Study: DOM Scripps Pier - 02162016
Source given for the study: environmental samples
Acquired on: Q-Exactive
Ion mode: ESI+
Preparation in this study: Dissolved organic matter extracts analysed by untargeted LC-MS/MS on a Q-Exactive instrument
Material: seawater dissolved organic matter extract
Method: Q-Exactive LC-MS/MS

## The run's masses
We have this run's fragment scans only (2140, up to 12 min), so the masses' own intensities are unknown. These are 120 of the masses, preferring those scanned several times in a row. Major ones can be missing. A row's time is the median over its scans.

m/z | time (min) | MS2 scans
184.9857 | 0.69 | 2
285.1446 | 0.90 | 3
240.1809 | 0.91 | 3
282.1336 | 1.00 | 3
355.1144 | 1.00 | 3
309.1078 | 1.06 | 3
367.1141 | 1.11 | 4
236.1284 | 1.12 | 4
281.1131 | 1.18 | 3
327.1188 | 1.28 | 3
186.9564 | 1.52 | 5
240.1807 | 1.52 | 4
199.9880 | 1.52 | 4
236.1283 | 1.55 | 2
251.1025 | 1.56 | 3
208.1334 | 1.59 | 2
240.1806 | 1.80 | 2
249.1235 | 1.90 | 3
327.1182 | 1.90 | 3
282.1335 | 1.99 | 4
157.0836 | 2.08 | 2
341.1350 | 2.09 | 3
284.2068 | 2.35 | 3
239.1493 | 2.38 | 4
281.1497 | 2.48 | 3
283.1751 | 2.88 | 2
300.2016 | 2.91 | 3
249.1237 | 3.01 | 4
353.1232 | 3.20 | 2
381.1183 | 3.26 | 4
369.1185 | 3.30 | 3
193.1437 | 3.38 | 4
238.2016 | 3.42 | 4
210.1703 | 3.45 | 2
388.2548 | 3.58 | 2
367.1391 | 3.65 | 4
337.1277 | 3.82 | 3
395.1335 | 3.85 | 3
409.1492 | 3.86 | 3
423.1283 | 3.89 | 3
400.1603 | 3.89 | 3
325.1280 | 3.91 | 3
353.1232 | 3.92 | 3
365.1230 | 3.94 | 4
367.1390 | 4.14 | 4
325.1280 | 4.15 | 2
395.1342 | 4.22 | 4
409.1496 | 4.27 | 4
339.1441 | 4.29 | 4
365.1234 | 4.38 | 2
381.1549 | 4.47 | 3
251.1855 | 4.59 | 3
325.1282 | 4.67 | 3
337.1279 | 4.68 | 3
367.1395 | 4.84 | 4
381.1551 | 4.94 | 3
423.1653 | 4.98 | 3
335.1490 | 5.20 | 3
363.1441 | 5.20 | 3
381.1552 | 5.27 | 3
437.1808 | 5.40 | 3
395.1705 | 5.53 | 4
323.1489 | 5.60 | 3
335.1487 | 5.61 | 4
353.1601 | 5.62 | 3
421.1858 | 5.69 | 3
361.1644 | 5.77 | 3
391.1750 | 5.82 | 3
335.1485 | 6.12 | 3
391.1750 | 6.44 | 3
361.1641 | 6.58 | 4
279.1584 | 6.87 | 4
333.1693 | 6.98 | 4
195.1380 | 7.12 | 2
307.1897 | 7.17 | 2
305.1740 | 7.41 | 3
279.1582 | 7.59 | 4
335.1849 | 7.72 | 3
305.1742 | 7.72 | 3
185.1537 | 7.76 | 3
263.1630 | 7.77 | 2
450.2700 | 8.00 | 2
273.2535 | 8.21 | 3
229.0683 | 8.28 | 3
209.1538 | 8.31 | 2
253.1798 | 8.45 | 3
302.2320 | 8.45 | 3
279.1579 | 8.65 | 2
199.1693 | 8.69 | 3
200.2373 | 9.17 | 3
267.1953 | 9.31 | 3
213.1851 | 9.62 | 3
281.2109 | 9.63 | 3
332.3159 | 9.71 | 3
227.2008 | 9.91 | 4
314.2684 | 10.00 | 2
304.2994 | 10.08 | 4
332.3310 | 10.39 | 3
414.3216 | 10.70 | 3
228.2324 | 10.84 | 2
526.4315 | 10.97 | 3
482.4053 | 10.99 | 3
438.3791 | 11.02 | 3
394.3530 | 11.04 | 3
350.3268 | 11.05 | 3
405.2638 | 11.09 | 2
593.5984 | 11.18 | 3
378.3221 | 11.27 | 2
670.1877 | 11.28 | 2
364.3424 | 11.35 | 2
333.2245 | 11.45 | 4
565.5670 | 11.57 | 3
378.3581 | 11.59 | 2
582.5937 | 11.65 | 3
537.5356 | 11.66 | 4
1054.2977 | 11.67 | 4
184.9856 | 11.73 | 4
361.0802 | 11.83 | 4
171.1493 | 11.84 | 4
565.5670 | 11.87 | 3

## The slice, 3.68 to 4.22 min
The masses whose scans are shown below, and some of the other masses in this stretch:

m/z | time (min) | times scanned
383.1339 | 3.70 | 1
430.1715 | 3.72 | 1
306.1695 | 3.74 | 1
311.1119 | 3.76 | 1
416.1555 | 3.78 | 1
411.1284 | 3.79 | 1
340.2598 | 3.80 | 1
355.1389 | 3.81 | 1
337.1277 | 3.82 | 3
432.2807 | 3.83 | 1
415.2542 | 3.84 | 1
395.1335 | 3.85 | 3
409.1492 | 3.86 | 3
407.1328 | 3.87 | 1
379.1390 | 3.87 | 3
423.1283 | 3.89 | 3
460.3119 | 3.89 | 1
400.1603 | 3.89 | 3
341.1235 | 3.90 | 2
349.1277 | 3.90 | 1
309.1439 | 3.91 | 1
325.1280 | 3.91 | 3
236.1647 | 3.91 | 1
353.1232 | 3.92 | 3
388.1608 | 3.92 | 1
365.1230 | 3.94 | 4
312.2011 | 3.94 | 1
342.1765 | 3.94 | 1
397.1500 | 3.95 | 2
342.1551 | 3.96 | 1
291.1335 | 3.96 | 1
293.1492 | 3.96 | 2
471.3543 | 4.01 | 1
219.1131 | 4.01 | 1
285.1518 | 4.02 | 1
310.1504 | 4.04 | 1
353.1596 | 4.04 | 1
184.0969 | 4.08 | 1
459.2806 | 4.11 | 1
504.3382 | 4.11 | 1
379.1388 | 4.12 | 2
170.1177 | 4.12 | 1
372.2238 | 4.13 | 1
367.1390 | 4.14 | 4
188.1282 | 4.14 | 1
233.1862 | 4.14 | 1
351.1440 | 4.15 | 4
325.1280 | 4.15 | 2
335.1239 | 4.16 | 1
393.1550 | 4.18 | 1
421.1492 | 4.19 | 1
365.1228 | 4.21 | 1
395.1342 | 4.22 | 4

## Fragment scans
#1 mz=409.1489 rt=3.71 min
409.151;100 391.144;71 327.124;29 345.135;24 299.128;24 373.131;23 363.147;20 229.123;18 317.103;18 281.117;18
Ion C20H25O9+, likely [M+H]+ of C20H24O9; structure open. Confidence 0.80.
Possible structures for C20H24O9 [M+H]+ (probability):
- Eurycomanone, C=C1C(O)C2(O)OCC34C(CC5C(C)=CC(=O)C(O)C5(C)C23)OC(=O)C(O)C14O: 0.16
- CC1C(=O)OC2C(O)C34C5CC(C(C)(C)C)C36CC(=O)OC6OC4(C(=O)O5)C12O: 0.05
- not listed: 0.79
Peaks:
- m/z 229.123 C15H17O2+
- m/z 281.117 C18H17O3+
- m/z 299.128 C18H19O4+
- m/z 317.103 C17H17O6+ (loss of C3H8O3)
- m/z 327.124 C19H19O5+
- m/z 345.135 C19H21O6+ (loss of CH2O2 + H2O)
- m/z 409.151 precursor

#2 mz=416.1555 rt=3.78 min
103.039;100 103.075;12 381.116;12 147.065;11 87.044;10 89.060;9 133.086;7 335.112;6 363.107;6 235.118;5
Ion C18H26NO10+, likely [M+NH4]+ of C18H22O10; structure open. Confidence 0.87.
Peaks:
- m/z 87.044 C4H7O2+
- m/z 89.060 C4H9O2+
- m/z 103.039 C4H7O3+
- m/z 103.075 C5H11O2+
- m/z 133.086 C6H13O3+
- m/z 147.065 C6H11O4+
- m/z 235.118 C10H19O6+
- m/z 335.112 C17H19O7+
- m/z 363.107 C18H19O8+ (loss of 2 H2O + NH3)

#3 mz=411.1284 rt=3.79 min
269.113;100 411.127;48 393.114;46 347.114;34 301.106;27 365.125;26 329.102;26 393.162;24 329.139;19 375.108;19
Ion C19H23O10+, likely [M+H]+ of C19H22O10; structure open. Confidence 0.76.
Peaks:
- m/z 301.106 C17H17O5+
- m/z 329.102 C18H17O6+
- m/z 347.114 C18H19O7+ (loss of CH2O2 + H2O)
- m/z 365.125 C18H21O8+ (loss of CH2O2)
- m/z 375.108 C19H19O8+ (loss of 2 H2O)
- m/z 411.127 precursor

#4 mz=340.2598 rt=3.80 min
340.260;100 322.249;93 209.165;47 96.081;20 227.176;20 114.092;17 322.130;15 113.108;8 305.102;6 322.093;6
Tentatively O=C1CCCCCNC(=O)CCCCCNC(=O)CCCCCN1 (C18H33N3O3, [M+H]+). Confidence 0.68.
Possible structures (probability):
- O=C1CCCCCNC(=O)CCCCCNC(=O)CCCCCN1 as [M+H]+: 0.68
- 6-[6-(6-aminohexanoylamino)hexanoylamino]hexanoic acid, NCCCCCC(=O)NCCCCCC(=O)NCCCCCC(=O)O as [M+H-H2O]+: 0.03
- not listed: 0.29
Peaks:
- m/z 96.081 C6H10N+
- m/z 113.108 C6H13N2+
- m/z 114.092 C6H12NO+
- m/z 209.165 C12H21N2O+
- m/z 227.176 C12H23N2O2+
- m/z 322.249 C18H32N3O2+ (loss of H2O)
- m/z 340.260 precursor

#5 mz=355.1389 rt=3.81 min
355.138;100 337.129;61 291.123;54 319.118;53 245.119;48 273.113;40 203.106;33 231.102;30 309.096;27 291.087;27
Ion C17H23O8+, likely [M+H]+ of C17H22O8; structure open. Confidence 0.92.
Peaks:
- m/z 203.106 C13H15O2+
- m/z 231.102 C14H15O3+
- m/z 245.119 C15H17O3+
- m/z 273.113 C16H17O4+
- m/z 291.087 C15H15O6+
- m/z 291.123 C16H19O5+ (loss of CH2O2 + H2O)
- m/z 319.118 C17H19O6+ (loss of 2 H2O)
- m/z 337.129 C17H21O7+ (loss of H2O)
- m/z 355.138 precursor

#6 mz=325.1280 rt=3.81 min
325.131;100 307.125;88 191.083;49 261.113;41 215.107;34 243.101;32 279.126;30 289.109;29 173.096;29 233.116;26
Mass differences fit CH2O2 + H2O to 261.113.

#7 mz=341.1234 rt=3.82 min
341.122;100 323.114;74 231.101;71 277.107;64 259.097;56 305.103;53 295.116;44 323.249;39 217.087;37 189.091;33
Ion C16H21O8+, likely [M+H]+ of C16H20O8; structure open. Confidence 0.93.
Peaks:
- m/z 189.091 C12H13O2+
- m/z 217.087 C13H13O3+
- m/z 231.101 C14H15O3+
- m/z 259.097 C15H15O4+
- m/z 277.107 C15H17O5+ (loss of CH2O2 + H2O)
- m/z 305.103 C16H17O6+ (loss of 2 H2O)
- m/z 323.114 C16H19O7+ (loss of H2O)
- m/z 341.122 precursor

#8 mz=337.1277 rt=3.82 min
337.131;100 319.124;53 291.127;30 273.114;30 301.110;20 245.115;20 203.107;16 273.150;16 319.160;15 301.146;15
Elutes with scan 5, and together they fit one molecule, C17H22O8, as [M+H]+ there and [M+H-H2O]+ here. Without that clue: Unassigned.

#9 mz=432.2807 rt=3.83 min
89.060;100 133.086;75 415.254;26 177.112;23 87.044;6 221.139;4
[M+NH4]+ of C18H38O10, probably Nonaethylene glycol, OCCOCCOCCOCCOCCOCCOCCOCCOCCO. Confidence 0.88.
Possible structures for C18H38O10 [M+NH4]+ (probability):
- Nonaethylene glycol, OCCOCCOCCOCCOCCOCCOCCOCCOCCO: 0.88
- not listed: 0.12
Peaks:
- m/z 87.044 C4H7O2+
- m/z 89.060 C4H9O2+ from *CCOCCO
- m/z 133.086 C6H13O3+ from *CCOCCOCCO
- m/z 177.112 C8H17O4+ from *CCOCCOCCOCCO
- m/z 221.139 C10H21O5+ from *CCOCCOCCOCCOCCO
- m/z 415.254 C18H39O10+ (loss of NH3)

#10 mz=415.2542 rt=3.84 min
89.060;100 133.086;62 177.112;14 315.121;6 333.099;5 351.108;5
Elutes with scan 9, and together they fit one molecule, C18H38O10, as [M+NH4]+ there and [M+H]+ here. [M+H]+ of C18H38O10, probably Nonaethylene glycol, OCCOCCOCCOCCOCCOCCOCCOCCOCCO. Confidence 0.88. Likely class: Organooxygen compounds.
Possible structures for C18H38O10 [M+H]+ (probability):
- Nonaethylene glycol, OCCOCCOCCOCCOCCOCCOCCOCCOCCO: 0.88
- not listed: 0.12
Peaks:
- m/z 89.060 C4H9O2+ from *CCOCCO
- m/z 133.086 C6H13O3+ from *CCOCCOCCO
- m/z 177.112 C8H17O4+ from *CCOCCOCCOCCO

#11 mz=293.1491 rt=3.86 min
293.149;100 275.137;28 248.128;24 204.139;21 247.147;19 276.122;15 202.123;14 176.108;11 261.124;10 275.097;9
The ion is C15H21N2O4+. Confidence 0.98.
Possible structures for C15H20N2O4 [M+H]+ (probability):
- Bripiodionen, CC(C)C1OC(=C2C(=O)C(CC(N)=O)N=C2O)C=CC1C: 0.16
- Epiderstatin, CC1CC(C)C(O)=NC1=CC(=O)CC1CC(=O)N=C(O)C1: 0.13
- CC1CC(C)C(O)=C(C(=N)CC2CC(=O)NC(=O)C2)C1=O: 0.04
- not listed: 0.67
Peaks:
- m/z 176.108 C11H14NO+
- m/z 202.123 C13H16NO+ (loss of C2H5NO3)
- m/z 204.139 C13H18NO+ (loss of C2H3NO3)
- m/z 248.128 C14H18NO3+ (loss of CH3NO)
- m/z 261.124 C14H17N2O3+ (loss of CH4O)
- m/z 293.149 precursor

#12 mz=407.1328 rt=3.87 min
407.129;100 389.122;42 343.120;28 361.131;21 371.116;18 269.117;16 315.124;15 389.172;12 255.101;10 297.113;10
Mass differences fit H2O to 389.122.

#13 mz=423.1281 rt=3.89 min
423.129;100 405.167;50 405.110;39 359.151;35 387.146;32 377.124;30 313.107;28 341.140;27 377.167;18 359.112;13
Best ion formula, uncertain: C20H23O10+. This scan alone may not settle the call. Confidence 0.77.
Peaks:
- m/z 313.107 C18H17O5+
- m/z 359.112 C19H19O7+ (loss of CH2O2 + H2O)
- m/z 377.124 C19H21O8+ (loss of CH2O2)
- m/z 423.129 precursor

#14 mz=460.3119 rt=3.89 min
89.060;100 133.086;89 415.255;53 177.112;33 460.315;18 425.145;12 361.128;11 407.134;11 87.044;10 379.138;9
Ion C20H46NO10+, likely [M+NH4]+ of C20H42O10; structure open. Confidence 0.95.
Peaks:
- m/z 87.044 C4H7O2+
- m/z 89.060 C4H9O2+
- m/z 133.086 C6H13O3+
- m/z 177.112 C8H17O4+
- m/z 415.255 C18H39O10+ (loss of C2H7N)
- m/z 460.315 precursor

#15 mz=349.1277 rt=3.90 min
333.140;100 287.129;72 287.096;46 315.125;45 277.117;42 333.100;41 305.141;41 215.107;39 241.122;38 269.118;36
Best ion formula, uncertain: C18H21O7+. May be an in-source fragment. Confidence 0.69.
Peaks:
- m/z 215.107 C14H15O2+
- m/z 241.122 C16H17O2+
- m/z 269.118 C17H17O3+ (loss of CH4O4)
- m/z 287.129 C17H19O4+ (loss of CH2O3)

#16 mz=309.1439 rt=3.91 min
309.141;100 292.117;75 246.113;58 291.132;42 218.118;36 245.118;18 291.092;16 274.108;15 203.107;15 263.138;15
Mass differences fit NH3 to 292.117, H2O + NH3 to 274.108, CH2O2 to 263.138.

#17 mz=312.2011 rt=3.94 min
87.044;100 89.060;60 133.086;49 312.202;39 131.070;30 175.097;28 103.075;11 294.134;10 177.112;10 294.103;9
Ion C13H30NO7+, likely [M+NH4]+ of C13H26O7; structure open. Confidence 0.78.
Possible structures for C13H26O7 [M+NH4]+ (probability):
- COCCOCCOCCOCCOCCC(=O)OC: 0.29
- OCCOCCOCCOCCOCCOCC1CO1: 0.04
- COCCOCCOCCOCCOCCOCC=O: 0.04
- not listed: 0.63
Peaks:
- m/z 87.044 C4H7O2+
- m/z 89.060 C4H9O2+
- m/z 103.075 C5H11O2+
- m/z 131.070 C6H11O3+
- m/z 133.086 C6H13O3+
- m/z 177.112 C8H17O4+
- m/z 312.202 precursor

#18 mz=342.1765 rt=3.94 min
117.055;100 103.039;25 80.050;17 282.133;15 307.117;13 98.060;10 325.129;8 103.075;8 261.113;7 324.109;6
Best ion formula, uncertain: C13H28NO9+. Confidence 0.70.
Possible structures for C13H24O9 [M+NH4]+ (probability):
- COC(=O)COCCOCCOCCOCCOCC(=O)O: 0.27
- not listed: 0.73
Peaks:
- m/z 103.039 C4H7O3+
- m/z 103.075 C5H11O2+
- m/z 117.055 C5H9O3+

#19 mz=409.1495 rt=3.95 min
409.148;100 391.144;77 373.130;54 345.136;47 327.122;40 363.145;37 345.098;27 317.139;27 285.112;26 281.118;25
Ion C20H25O9+, likely [M+H]+ of C20H24O9; structure open. Confidence 0.87.
Possible structures for C20H24O9 [M+H]+ (probability):
- CC1C(=O)OC2C(O)C34C5CC(C(C)(C)C)C36CC(=O)OC6OC4(C(=O)O5)C12O: 0.15
- CC1C(=O)OC2CC34C5OC(=O)C3(OC3OC(=O)C(O)C34C(C(C)(C)C)C5O)C21: 0.06
- Eurycomanone, C=C1C(O)C2(O)OCC34C(CC5C(C)=CC(=O)C(O)C5(C)C23)OC(=O)C(O)C14O: 0.06
- CC1=CC(=O)C(O)C2(C)C1CC1OC(=O)C(O)C3(O)C(C)C4(O)C(=O)OCC13C42: 0.04
- not listed: 0.69
Peaks:
- m/z 281.118 C18H17O3+
- m/z 285.112 C17H17O4+
- m/z 317.139 C18H21O5+ (loss of C2H4O4)
- m/z 327.122 C19H19O5+
- m/z 345.098 C18H17O7+
- m/z 345.136 C19H21O6+ (loss of CH2O2 + H2O)
- m/z 363.145 C19H23O7+ (loss of CH2O2)
- m/z 373.130 C20H21O7+ (loss of 2 H2O)
- m/z 409.148 precursor

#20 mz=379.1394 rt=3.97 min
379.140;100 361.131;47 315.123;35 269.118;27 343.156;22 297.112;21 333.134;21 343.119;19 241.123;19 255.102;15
The ion is C19H23O8+. Confidence 0.98.
Peaks:
- m/z 241.123 C16H17O2+
- m/z 255.102 C16H15O3+
- m/z 269.118 C17H17O3+
- m/z 297.112 C18H17O4+
- m/z 315.123 C18H19O5+ (loss of CH2O2 + H2O)
- m/z 333.134 C18H21O6+ (loss of CH2O2)
- m/z 343.119 C19H19O6+ (loss of 2 H2O)
- m/z 379.140 precursor

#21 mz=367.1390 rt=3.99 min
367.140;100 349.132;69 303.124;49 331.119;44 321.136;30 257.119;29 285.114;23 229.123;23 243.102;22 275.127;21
Ion C18H23O8+, likely [M+H]+ of C18H22O8; structure open. Confidence 0.94.
Peaks:
- m/z 229.123 C15H17O2+
- m/z 243.102 C15H15O3+
- m/z 257.119 C16H17O3+
- m/z 275.127 C16H19O4+ (loss of C2H4O4)
- m/z 285.114 C17H17O4+
- m/z 303.124 C17H19O5+ (loss of CH2O2 + H2O)
- m/z 331.119 C18H19O6+ (loss of 2 H2O)
- m/z 367.140 precursor

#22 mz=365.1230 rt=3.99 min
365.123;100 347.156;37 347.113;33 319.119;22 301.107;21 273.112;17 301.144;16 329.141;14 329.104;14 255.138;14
Best ion formula, uncertain: C18H21O8+. Confidence 0.85.
Peaks:
- m/z 273.112 C16H17O4+ (loss of C2H4O4)
- m/z 301.107 C17H17O5+ (loss of CH2O2 + H2O)
- m/z 319.119 C17H19O6+ (loss of CH2O2)
- m/z 329.104 C18H17O6+ (loss of 2 H2O)
- m/z 347.113 C18H19O7+ (loss of H2O)
- m/z 365.123 precursor

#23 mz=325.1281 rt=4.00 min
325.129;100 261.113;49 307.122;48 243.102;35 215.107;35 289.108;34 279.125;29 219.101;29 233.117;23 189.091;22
Ion C16H21O7+, likely [M+H]+ of C16H20O7; structure open. Confidence 0.82.
Peaks:
- m/z 189.091 C12H13O2+
- m/z 215.107 C14H15O2+
- m/z 219.101 C13H15O3+
- m/z 233.117 C14H17O3+ (loss of C2H4O4)
- m/z 243.102 C15H15O3+
- m/z 261.113 C15H17O4+ (loss of CH2O2 + H2O)
- m/z 289.108 C16H17O5+ (loss of 2 H2O)
- m/z 325.129 precursor

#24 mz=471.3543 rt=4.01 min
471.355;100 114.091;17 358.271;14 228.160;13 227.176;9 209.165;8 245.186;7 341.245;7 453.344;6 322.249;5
[M+H]+ of C24H46N4O5, probably NCCCCCC(=O)NCCCCCC(=O)NCCCCCC(=O)NCCCCCC(=O)O. Confidence 0.77.
Possible structures for C24H46N4O5 [M+H]+ (probability):
- NCCCCCC(=O)NCCCCCC(=O)NCCCCCC(=O)NCCCCCC(=O)O: 0.77
- not listed: 0.23
Peaks:
- m/z 114.091 C6H12NO+ from *C(=O)CCCCCN
- m/z 209.165 C12H21N2O+
- m/z 227.176 C12H23N2O2+ from *C(=O)CCCCCNC(=O)CCCCCN
- m/z 228.160 C12H22NO3+ from *CCCCCC(=O)NCCCCCC(=O)O
- m/z 245.186 C12H25N2O3+ from *NCCCCCC(=O)NCCCCCC(=O)O
- m/z 322.249 C18H32N3O2+
- m/z 341.245 C18H33N2O4+ from *CCCCCC(=O)NCCCCCC(=O)NCCCCCC(=O)O
- m/z 358.271 C18H36N3O4+ from *NCCCCCC(=O)NCCCCCC(=O)NCCCCCC(=O)O
- m/z 453.344 C24H45N4O4+ (loss of H2O)
- m/z 471.355 precursor

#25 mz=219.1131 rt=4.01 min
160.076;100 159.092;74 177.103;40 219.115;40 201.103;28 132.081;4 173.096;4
Ion C12H15N2O2+, likely [M+H]+ of C12H14N2O2; structure open. Confidence 1.00.
Possible structures for C12H14N2O2 [M+H]+ (probability):
- N-Acetylserotonin, CC(=O)NCCc1c[nH]c2ccc(O)cc12: 0.11
- 3a-acetoxyl-1,2,3,3a,8,8a-hexahydropyrrolo-[2,3-b]indol, CC(=O)OC12CCNC1Nc1ccccc12: 0.03
- not listed: 0.86
Peaks:
- m/z 132.081 C9H10N+ (loss of C3H5NO2)
- m/z 159.092 C10H11N2+ (loss of C2H4O2)
- m/z 160.076 C10H10NO+ (loss of C2H5NO)
- m/z 177.103 C10H13N2O+ (loss of C2H2O)
- m/z 201.103 C12H13N2O+ (loss of H2O)
- m/z 219.115 precursor

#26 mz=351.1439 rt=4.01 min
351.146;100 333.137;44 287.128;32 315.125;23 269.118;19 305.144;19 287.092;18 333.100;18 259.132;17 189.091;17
Ion C18H23O7+, likely [M+H]+ of C18H22O7; structure open. Confidence 0.91.
Possible structures for C18H22O7 [M+H]+ (probability):
- CCc1oc(=O)cc2c1CC1OC(=O)C3(C)C(O)C(O)C(O)C2(C)C13: 0.07
- CC1C(=O)OC2CC34C5CC(C(C)(C)C)C3C(=O)OC4(C(=O)O5)C21O: 0.03
- not listed: 0.90
Peaks:
- m/z 189.091 C12H13O2+
- m/z 259.132 C16H19O3+ (loss of C2H4O4)
- m/z 269.118 C17H17O3+
- m/z 287.092 C16H15O5+
- m/z 287.128 C17H19O4+ (loss of CH2O2 + H2O)
- m/z 315.125 C18H19O5+ (loss of 2 H2O)
- m/z 351.146 precursor

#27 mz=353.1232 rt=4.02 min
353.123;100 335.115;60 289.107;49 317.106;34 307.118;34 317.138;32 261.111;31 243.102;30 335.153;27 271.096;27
Best ion formula, uncertain: C17H21O8+. Confidence 0.60.
Peaks:
- m/z 243.102 C15H15O3+
- m/z 261.111 C15H17O4+ (loss of C2H4O4)
- m/z 271.096 C16H15O4+
- m/z 289.107 C16H17O5+ (loss of CH2O2 + H2O)
- m/z 307.118 C16H19O6+ (loss of CH2O2)
- m/z 353.123 precursor

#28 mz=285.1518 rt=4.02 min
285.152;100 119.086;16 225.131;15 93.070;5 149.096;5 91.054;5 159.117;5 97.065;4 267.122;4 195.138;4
Best ion formula, uncertain: C15H25O3S+. Confidence 0.85.
Peaks:
- m/z 91.054 C7H7+
- m/z 93.070 C7H9+
- m/z 97.065 C6H9O+
- m/z 119.086 C9H11+
- m/z 149.096 C10H13O+
- m/z 159.117 C12H15+
- m/z 195.138 C12H19O2+ (loss of C3H6OS)
- m/z 225.131 C13H21OS+ (loss of C2H4O2)
- m/z 285.152 precursor

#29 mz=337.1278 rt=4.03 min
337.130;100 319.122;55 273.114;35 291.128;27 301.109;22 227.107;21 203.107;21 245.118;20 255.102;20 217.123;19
This mass peaks at the same time as that of scan 5, and the two masses fit one molecule, C17H22O8, as [M+H]+ there and [M+H-H2O]+ here. So this ion is probably C17H21O7+.
Peaks:
- m/z 203.107 C13H15O2+
- m/z 217.123 C14H17O2+
- m/z 227.107 C15H15O2+
- m/z 245.118 C15H17O3+ (loss of C2H4O4)
- m/z 255.102 C16H15O3+
- m/z 337.130 precursor

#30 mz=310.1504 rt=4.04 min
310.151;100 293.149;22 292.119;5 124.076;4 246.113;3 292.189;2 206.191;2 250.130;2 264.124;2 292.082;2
No annotation.

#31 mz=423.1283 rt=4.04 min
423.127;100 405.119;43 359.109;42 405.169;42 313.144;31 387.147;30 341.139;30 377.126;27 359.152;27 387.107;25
Reads as metal adduct ion. Confidence 0.65.

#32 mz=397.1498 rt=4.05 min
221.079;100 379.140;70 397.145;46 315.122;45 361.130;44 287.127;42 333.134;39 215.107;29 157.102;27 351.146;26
Ion C19H25O9+, likely [M+H]+ of C19H24O9; structure open. Confidence 0.93.
Peaks:
- m/z 157.102 C12H13+
- m/z 215.107 C14H15O2+
- m/z 287.127 C17H19O4+
- m/z 315.122 C18H19O5+
- m/z 333.134 C18H21O6+ (loss of CH2O2 + H2O)
- m/z 361.130 C19H21O7+ (loss of 2 H2O)
- m/z 379.140 C19H23O8+ (loss of H2O)
- m/z 397.145 precursor

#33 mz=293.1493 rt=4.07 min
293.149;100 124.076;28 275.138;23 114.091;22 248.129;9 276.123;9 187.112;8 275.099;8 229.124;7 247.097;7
Ion C15H21N2O4+, likely [M+H]+ of C15H20N2O4; structure open. Confidence 0.80.
Peaks:
- m/z 114.091 C6H12NO+
- m/z 124.076 C7H10NO+
- m/z 187.112 C13H15O+
- m/z 247.097 C14H15O4+ (loss of CH6N2)
- m/z 248.129 C14H18NO3+ (loss of CH3NO)
- m/z 276.123 C15H18NO4+ (loss of NH3)
- m/z 293.149 precursor

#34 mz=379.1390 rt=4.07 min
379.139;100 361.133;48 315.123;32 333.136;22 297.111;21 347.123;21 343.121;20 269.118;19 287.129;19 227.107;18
The ion is C19H23O8+. Confidence 1.00.
Peaks:
- m/z 227.107 C15H15O2+
- m/z 269.118 C17H17O3+
- m/z 287.129 C17H19O4+ (loss of C2H4O4)
- m/z 297.111 C18H17O4+
- m/z 315.123 C18H19O5+ (loss of CH2O2 + H2O)
- m/z 379.139 precursor

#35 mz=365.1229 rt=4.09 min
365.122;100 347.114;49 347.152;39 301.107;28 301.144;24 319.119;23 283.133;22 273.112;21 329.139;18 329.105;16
Best ion formula, uncertain: C18H21O8+. Confidence 0.85.
Peaks:
- m/z 273.112 C16H17O4+ (loss of C2H4O4)
- m/z 301.107 C17H17O5+ (loss of CH2O2 + H2O)
- m/z 319.119 C17H19O6+ (loss of CH2O2)
- m/z 347.114 C18H19O7+ (loss of H2O)
- m/z 365.122 precursor

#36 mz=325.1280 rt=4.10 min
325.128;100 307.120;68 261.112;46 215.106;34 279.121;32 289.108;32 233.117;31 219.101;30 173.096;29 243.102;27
Ion C16H21O7+, likely [M+H]+ of C16H20O7; structure open. Confidence 0.83.
Peaks:
- m/z 173.096 C12H13O+
- m/z 215.106 C14H15O2+
- m/z 219.101 C13H15O3+
- m/z 233.117 C14H17O3+ (loss of C2H4O4)
- m/z 243.102 C15H15O3+
- m/z 261.112 C15H17O4+ (loss of CH2O2 + H2O)
- m/z 289.108 C16H17O5+ (loss of 2 H2O)
- m/z 325.128 precursor

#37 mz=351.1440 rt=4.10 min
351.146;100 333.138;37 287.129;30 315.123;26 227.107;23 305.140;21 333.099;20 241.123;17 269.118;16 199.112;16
Ion C18H23O7+, likely [M+H]+ of C18H22O7; structure open. Confidence 0.92.
Possible structures for C18H22O7 [M+H]+ (probability):
- CCc1oc(=O)cc2c1CC1OC(=O)C3(C)C(O)C(O)C(O)C2(C)C13: 0.07
- CC(C)c1oc(=O)cc2c1C(O)C1OC(=O)C3CC(O)C(O)C2(C)C31: 0.07
- not listed: 0.86
Peaks:
- m/z 199.112 C14H15O+
- m/z 227.107 C15H15O2+
- m/z 241.123 C16H17O2+
- m/z 269.118 C17H17O3+
- m/z 287.129 C17H19O4+ (loss of CH2O2 + H2O)
- m/z 305.140 C17H21O5+ (loss of CH2O2)
- m/z 315.123 C18H19O5+ (loss of 2 H2O)
- m/z 351.146 precursor

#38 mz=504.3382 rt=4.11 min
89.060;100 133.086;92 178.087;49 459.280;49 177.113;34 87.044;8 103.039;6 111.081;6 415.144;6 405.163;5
The ion is C22H50NO11+. Confidence 0.97.
Peaks:
- m/z 87.044 C4H7O2+
- m/z 89.060 C4H9O2+
- m/z 103.039 C4H7O3+
- m/z 111.081 C7H11O+
- m/z 133.086 C6H13O3+
- m/z 177.113 C8H17O4+
- m/z 178.087 C10H12NO2+
- m/z 459.280 C20H43O11+ (loss of C2H7N)

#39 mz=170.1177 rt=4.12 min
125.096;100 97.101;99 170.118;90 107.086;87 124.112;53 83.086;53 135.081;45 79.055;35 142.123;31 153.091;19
The ion is C9H16NO2+. Confidence 1.00.
Peaks:
- m/z 79.055 C6H7+ (loss of C3H9NO2)
- m/z 83.086 C6H11+ (loss of C3H5NO2)
- m/z 97.101 C7H13+ (loss of C2H3NO2)
- m/z 107.086 C8H11+ (loss of CH5NO2)
- m/z 124.112 C8H14N+ (loss of CH2O2)
- m/z 125.096 C8H13O+ (loss of CH3NO)
- m/z 135.081 C9H11O+ (loss of H2O + NH3)
- m/z 142.123 C8H16NO+ (loss of CO)
- m/z 153.091 C9H13O2+ (loss of NH3)
- m/z 170.118 precursor

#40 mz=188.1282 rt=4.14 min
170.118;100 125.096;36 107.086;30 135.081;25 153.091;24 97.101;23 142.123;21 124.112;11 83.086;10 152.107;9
Ion C9H18NO3+, likely [M+H]+ of C9H17NO3; structure open. Confidence 0.98.
Possible structures for C9H17NO3 [M+H]+ (probability):
- 9-amino-9-oxononanoic acid, NC(=O)CCCCCCCC(=O)O: 0.33
- 8-amino-7-oxononanoic acid, CC(N)C(=O)CCCCCC(=O)O: 0.07
- 8-amino-2-methyl-8-oxooctanoic acid, CC(CCCCCC(N)=O)C(=O)O: 0.05
- not listed: 0.55
Peaks:
- m/z 83.086 C6H11+
- m/z 97.101 C7H13+ (loss of C2H5NO3)
- m/z 107.086 C8H11+
- m/z 124.112 C8H14N+ (loss of CH2O2 + H2O)
- m/z 125.096 C8H13O+ (loss of CH5NO2)
- m/z 135.081 C9H11O+ (loss of 2 H2O + NH3)
- m/z 142.123 C8H16NO+ (loss of CH2O2)
- m/z 152.107 C9H14NO+ (loss of 2 H2O)
- m/z 153.091 C9H13O2+ (loss of H2O + NH3)
- m/z 170.118 C9H16NO2+ (loss of H2O)

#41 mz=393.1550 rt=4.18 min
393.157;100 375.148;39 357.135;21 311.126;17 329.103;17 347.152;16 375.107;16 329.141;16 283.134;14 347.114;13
Best ion formula, uncertain: C20H25O8+. This scan alone may not settle the call. Confidence 0.83.
Possible structures for C20H24O8 [M+H]+ (probability):
- CC1=CC(=O)C(O)C2(C)C3C4(O)OCC35C(=CC(=O)OC5CC12O)C(C)C4O: 0.07
- CC1=CC(=O)C(O)C2(C)C1CC1OC(=O)C(C)C(CC(=O)O)C13COC(=O)C23: 0.03
- not listed: 0.90
Peaks:
- m/z 283.134 C18H19O3+
- m/z 329.103 C18H17O6+
- m/z 329.141 C19H21O5+ (loss of CH2O2 + H2O)
- m/z 347.114 C18H19O7+ (loss of C2H6O)
- m/z 357.135 C20H21O6+ (loss of 2 H2O)
- m/z 393.157 precursor

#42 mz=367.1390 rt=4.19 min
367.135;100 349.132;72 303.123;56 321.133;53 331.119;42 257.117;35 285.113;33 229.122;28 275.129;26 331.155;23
Mass differences fit 2 H2O to 331.119, CH2O2 to 321.133, CH2O2 + H2O to 303.123.

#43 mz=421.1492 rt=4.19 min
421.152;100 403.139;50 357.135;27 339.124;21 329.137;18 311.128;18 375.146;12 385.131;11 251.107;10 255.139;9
Ion C21H25O9+, likely [M+H]+ of C21H24O9; structure open. Confidence 0.72.
Peaks:
- m/z 251.107 C17H15O2+
- m/z 255.139 C17H19O2+
- m/z 311.128 C19H19O4+
- m/z 339.124 C20H19O5+
- m/z 357.135 C20H21O6+ (loss of CH2O2 + H2O)
- m/z 375.146 C20H23O7+ (loss of CH2O2)
- m/z 385.131 C21H21O7+ (loss of 2 H2O)
- m/z 403.139 C21H23O8+ (loss of H2O)
- m/z 421.152 precursor

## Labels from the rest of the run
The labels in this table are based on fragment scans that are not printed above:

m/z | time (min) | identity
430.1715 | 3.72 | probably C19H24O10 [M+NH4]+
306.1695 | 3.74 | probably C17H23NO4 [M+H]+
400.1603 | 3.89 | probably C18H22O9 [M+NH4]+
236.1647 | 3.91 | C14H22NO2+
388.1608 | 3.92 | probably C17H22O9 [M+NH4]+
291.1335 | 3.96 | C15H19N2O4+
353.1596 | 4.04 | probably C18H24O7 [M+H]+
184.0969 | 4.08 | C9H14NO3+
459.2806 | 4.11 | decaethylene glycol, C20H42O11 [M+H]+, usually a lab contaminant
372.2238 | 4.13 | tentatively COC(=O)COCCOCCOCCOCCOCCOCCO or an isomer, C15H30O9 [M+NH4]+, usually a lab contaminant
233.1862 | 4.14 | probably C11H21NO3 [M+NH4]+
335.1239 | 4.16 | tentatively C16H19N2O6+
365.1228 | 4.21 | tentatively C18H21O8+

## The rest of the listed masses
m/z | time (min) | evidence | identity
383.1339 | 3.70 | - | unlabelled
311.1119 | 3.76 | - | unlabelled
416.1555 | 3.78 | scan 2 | probably C18H22O10 [M+NH4]+
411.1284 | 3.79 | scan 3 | probably C19H22O10 [M+H]+
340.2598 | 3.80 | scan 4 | tentatively O=C1CCCCCNC(=O)CCCCCNC(=O)CCCCCN1, C18H33N3O3 [M+H]+, usually a lab contaminant
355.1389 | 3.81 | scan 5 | probably C17H22O8 [M+H]+
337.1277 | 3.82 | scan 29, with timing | probably [M+H-H2O]+ of the molecule that gives 355.1389 (C17H22O8)
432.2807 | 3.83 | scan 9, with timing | probably [M+NH4]+ of the molecule that gives 415.2542 (likely Nonaethylene glycol), usually a lab contaminant
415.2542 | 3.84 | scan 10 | likely Nonaethylene glycol, C18H38O10 [M+H]+, usually a lab contaminant
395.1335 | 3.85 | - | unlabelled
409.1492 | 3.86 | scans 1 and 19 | probably C20H24O9 [M+H]+
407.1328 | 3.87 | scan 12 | unlabelled
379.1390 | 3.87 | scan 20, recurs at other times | C19H23O8+ (perhaps background, or a peak's tail)
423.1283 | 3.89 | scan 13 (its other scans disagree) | tentatively C20H23O10+
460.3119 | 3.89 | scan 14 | probably C20H42O10 [M+NH4]+, in a PEG-type series, so probably a contaminant
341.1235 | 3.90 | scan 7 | probably C16H20O8 [M+H]+
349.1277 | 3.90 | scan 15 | tentatively C18H21O7+
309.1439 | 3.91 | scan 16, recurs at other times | unlabelled (perhaps background, or a peak's tail)
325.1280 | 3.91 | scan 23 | probably C16H20O7 [M+H]+
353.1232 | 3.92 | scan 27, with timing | probably [M+H-H2O]+ of the molecule that gives 388.1608 (C17H22O9)
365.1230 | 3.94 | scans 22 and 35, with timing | probably [M+H-H2O]+ of the molecule that gives 400.1603 (C18H22O9)
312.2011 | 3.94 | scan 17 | probably C13H26O7 [M+NH4]+
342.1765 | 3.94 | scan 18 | tentatively C13H28NO9+
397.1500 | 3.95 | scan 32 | probably C19H24O9 [M+H]+
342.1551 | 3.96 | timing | probably [M+NH4]+ of the molecule that gives 325.1280 (C16H20O7)
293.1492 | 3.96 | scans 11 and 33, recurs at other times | probably C15H20N2O4 [M+H]+ (perhaps background, or a peak's tail)
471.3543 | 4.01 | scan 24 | likely NCCCCCC(=O)NCCCCCC(=O)NCCCCCC(=O)NCCCCCC(=O)O, C24H46N4O5 [M+H]+, usually a lab contaminant
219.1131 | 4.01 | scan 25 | probably C12H14N2O2 [M+H]+
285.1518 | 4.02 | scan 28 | tentatively C15H25O3S+
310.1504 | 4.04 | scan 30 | unlabelled
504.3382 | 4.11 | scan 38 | C22H50NO11+, in a PEG-type series, so probably a contaminant
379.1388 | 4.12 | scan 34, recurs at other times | C19H23O8+ (perhaps background, or a peak's tail)
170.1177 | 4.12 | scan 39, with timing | probably [M+H-H2O]+ of the molecule that gives 188.1282 (C9H17NO3)
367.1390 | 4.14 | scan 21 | probably C18H22O8 [M+H]+
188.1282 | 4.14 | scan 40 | probably C9H17NO3 [M+H]+
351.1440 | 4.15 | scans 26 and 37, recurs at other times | probably C18H22O7 [M+H]+ (perhaps background, or a peak's tail)
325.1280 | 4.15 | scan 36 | probably C16H20O7 [M+H]+
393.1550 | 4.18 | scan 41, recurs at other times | tentatively C20H25O8+ (perhaps background, or a peak's tail)
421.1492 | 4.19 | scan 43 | probably C21H24O9 [M+H]+
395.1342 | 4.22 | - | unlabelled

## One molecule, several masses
- At 3.81 min, 2 masses probably come from one molecule, C17H22O8: 355.1389 [M+H]+ and 337.1277 [M+H-H2O]+.
- At 3.84 min, 2 masses probably come from one molecule, likely Nonaethylene glycol (C18H38O10), usually a lab contaminant: 415.2542 [M+H]+ and 432.2807 [M+NH4]+.
- At 3.89 min, 2 masses probably come from one molecule, C18H22O9: 400.1603 [M+NH4]+ and 365.1230 [M+H-H2O]+.
- At 3.91 min, 2 masses probably come from one molecule, C16H20O7: 325.1280 [M+H]+ and 342.1551 [M+NH4]+.
- At 3.92 min, 2 masses probably come from one molecule, C17H22O9: 388.1608 [M+NH4]+ and 353.1232 [M+H-H2O]+.
- At 4.14 min, 2 masses probably come from one molecule, C9H17NO3: 188.1282 [M+H]+ and 170.1177 [M+H-H2O]+.